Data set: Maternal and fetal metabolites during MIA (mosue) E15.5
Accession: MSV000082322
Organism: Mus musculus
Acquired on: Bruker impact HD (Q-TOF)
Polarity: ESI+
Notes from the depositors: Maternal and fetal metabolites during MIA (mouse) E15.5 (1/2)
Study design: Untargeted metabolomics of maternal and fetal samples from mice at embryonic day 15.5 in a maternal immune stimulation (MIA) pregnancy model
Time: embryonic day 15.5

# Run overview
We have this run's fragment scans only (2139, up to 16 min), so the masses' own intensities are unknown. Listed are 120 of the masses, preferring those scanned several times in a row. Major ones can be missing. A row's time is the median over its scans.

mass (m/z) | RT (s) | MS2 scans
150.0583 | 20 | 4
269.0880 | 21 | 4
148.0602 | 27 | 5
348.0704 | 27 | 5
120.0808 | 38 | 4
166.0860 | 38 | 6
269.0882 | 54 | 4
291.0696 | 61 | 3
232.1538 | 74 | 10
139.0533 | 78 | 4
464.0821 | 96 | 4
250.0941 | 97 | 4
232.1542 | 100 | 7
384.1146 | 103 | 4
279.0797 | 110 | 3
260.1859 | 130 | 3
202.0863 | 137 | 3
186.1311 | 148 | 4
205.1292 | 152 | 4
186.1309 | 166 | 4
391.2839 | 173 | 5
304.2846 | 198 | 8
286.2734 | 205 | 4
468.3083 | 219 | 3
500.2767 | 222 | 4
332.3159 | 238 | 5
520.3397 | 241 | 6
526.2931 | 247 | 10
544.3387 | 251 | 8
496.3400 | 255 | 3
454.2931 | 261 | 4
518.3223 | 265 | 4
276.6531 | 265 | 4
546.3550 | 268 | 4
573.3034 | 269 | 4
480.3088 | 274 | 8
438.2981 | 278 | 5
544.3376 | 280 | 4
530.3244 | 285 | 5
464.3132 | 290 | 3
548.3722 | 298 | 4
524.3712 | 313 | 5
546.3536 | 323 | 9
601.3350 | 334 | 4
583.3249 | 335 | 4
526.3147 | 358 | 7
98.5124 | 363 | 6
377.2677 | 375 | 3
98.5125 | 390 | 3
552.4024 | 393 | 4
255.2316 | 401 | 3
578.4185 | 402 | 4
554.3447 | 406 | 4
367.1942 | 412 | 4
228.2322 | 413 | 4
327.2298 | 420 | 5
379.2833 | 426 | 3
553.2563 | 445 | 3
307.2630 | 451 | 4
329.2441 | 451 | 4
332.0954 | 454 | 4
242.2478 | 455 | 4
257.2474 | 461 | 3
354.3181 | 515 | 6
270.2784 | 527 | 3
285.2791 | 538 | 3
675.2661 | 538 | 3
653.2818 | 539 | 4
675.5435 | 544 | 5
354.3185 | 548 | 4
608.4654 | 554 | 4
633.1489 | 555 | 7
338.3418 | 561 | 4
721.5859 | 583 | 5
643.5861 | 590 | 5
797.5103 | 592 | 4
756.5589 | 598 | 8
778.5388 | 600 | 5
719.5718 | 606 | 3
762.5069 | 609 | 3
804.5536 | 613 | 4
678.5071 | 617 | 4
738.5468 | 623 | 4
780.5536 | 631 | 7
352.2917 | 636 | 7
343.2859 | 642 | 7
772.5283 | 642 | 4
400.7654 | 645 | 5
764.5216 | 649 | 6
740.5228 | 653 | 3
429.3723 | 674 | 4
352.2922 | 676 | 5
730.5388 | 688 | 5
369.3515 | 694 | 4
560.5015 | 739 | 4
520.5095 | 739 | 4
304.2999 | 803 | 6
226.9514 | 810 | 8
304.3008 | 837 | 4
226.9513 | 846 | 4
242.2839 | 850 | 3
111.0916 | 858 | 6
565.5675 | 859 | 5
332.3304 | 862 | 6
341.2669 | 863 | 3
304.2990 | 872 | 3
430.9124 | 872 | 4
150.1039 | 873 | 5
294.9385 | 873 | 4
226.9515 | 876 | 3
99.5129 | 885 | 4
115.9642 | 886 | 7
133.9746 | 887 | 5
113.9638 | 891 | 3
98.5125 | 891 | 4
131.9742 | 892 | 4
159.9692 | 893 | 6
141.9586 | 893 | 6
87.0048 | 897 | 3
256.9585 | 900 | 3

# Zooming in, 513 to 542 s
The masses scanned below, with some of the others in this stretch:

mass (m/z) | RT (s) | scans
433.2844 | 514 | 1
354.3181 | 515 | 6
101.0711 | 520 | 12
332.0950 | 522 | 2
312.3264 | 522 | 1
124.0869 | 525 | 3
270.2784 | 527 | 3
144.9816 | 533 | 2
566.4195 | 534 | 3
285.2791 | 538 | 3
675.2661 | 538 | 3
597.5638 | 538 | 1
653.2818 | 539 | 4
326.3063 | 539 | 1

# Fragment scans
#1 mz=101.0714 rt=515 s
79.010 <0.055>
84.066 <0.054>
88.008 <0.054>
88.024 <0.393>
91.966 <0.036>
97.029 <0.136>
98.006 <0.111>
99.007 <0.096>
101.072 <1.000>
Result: Unassigned.

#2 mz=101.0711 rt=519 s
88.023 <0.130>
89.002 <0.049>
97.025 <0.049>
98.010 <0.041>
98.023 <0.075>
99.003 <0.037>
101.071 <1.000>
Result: Best ion formula, uncertain: C4H9N2O+. This scan alone may not settle the call.

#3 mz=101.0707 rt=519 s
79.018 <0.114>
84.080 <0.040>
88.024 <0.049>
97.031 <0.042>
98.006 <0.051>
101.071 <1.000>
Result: Best ion formula, uncertain: C4H9N2O+.

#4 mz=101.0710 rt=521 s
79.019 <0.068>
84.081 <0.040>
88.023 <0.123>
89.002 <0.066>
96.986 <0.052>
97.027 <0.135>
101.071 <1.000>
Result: Likely formula C4H8N2O ([M+H]+, ion C4H9N2O+).

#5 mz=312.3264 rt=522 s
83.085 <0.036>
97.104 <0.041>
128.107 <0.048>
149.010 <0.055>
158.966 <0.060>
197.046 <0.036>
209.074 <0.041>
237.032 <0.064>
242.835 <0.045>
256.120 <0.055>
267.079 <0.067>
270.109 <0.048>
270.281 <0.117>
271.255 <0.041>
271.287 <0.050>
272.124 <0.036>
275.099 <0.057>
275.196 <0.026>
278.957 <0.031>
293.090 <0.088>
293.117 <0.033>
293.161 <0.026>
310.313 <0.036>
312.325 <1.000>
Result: Small ions: 128.107 C7H14NO+, 83.085 C6H11+.

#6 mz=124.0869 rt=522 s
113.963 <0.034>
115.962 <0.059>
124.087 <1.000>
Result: Best ion formula, uncertain: C6H10N3+. This scan alone may not settle the call.

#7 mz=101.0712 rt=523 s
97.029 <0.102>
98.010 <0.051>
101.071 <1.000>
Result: Best ion formula, uncertain: C4H9N2O+. This scan alone may not settle the call.

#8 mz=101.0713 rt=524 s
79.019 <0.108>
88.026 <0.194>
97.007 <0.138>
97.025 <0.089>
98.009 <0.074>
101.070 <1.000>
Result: Likely formula C4H8N2O ([M+H]+, ion C4H9N2O+).

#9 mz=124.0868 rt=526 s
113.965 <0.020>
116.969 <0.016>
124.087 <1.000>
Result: Best ion formula, uncertain: C6H10N3+. This scan alone may not settle the call.

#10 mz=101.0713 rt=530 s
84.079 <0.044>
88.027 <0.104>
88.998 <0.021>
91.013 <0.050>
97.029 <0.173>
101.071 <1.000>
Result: Best ion formula, uncertain: C4H9N2O+.

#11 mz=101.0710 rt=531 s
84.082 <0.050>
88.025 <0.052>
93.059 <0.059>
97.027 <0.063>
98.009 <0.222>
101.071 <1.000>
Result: Likely formula C4H8N2O ([M+H]+, ion C4H9N2O+).

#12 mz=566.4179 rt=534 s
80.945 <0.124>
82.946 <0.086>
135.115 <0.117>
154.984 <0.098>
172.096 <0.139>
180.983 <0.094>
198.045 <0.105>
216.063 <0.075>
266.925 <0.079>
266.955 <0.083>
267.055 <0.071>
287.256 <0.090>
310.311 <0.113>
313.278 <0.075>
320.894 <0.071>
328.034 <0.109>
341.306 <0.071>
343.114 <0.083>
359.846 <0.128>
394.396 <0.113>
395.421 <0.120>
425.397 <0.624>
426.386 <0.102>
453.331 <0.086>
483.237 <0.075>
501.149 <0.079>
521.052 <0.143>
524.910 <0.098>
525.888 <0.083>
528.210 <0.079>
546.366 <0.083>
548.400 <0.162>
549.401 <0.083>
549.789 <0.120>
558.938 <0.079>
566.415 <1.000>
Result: Lipid: LPE 24:0 (C29H60NO7P, [M+H]+).
Peaks: 135.115 = C10H15+; 172.096 = C8H14NO3+; 287.256 = C17H35O3+; 310.311 = C20H40NO+; 395.421 = C27H55O+; 425.397 = C27H53O3+; 453.331 = C23H50O6P+; 566.415 = C29H61NO7P+ (precursor)

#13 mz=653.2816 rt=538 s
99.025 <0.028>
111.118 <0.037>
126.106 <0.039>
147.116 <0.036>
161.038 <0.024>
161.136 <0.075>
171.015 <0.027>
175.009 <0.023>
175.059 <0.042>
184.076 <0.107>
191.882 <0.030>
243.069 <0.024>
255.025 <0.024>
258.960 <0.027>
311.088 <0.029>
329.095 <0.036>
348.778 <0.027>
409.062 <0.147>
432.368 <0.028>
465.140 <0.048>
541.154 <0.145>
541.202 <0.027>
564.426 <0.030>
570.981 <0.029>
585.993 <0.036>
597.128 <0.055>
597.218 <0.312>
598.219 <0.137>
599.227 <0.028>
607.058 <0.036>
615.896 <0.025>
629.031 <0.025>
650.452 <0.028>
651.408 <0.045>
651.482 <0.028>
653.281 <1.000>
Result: Mass differences fit C4H8 to 597.218. Small ions: 147.116 C11H15+.

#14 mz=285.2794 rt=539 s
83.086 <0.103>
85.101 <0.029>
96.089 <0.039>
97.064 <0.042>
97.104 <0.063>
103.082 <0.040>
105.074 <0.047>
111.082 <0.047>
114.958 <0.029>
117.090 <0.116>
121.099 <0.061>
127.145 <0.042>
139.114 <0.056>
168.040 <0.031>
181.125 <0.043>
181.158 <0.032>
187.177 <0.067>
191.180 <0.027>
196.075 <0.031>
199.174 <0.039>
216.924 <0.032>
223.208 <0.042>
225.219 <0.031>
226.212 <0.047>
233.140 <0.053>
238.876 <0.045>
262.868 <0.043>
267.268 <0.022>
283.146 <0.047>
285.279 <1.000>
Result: Best ion formula, uncertain: C18H37O2+.

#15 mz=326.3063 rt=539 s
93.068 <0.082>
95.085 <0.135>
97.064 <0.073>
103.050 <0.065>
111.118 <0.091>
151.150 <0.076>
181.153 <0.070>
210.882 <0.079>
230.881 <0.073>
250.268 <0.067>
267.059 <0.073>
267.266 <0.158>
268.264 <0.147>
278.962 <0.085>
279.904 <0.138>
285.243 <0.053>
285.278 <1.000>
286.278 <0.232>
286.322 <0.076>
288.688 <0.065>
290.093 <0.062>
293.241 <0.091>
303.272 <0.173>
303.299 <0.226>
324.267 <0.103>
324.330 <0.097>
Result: Best ion formula, uncertain: C20H40NO2+.
Peaks: 95.085 = C7H11+; 97.064 = C6H9O+; 267.266 = C18H35O+ loss of C2H5NO; 268.264 = C17H34NO+ loss of C3H6O; 285.278 = C18H37O2+ loss of C2H3N

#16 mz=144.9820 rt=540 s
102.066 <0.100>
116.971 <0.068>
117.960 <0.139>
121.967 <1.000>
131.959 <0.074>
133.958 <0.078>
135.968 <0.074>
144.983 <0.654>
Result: Reads as inorganic or metal-containing ion.

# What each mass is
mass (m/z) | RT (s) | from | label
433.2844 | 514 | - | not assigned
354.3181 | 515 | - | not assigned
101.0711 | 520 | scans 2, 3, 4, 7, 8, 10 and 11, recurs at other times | probably C4H8N2O [M+H]+ (perhaps background, or a peak's tail)
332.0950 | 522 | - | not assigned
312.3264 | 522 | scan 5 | not assigned
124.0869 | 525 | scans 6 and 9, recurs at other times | tentatively C6H10N3+ (perhaps background, or a peak's tail)
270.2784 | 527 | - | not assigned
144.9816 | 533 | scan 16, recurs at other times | probably an inorganic or metal-containing ion (perhaps background, or a peak's tail)
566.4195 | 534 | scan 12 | LPE 24:0, C29H60NO7P [M+H]+
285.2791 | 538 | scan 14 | tentatively C18H37O2+
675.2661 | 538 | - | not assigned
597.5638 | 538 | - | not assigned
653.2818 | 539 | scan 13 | not assigned
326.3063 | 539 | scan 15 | tentatively C20H40NO2+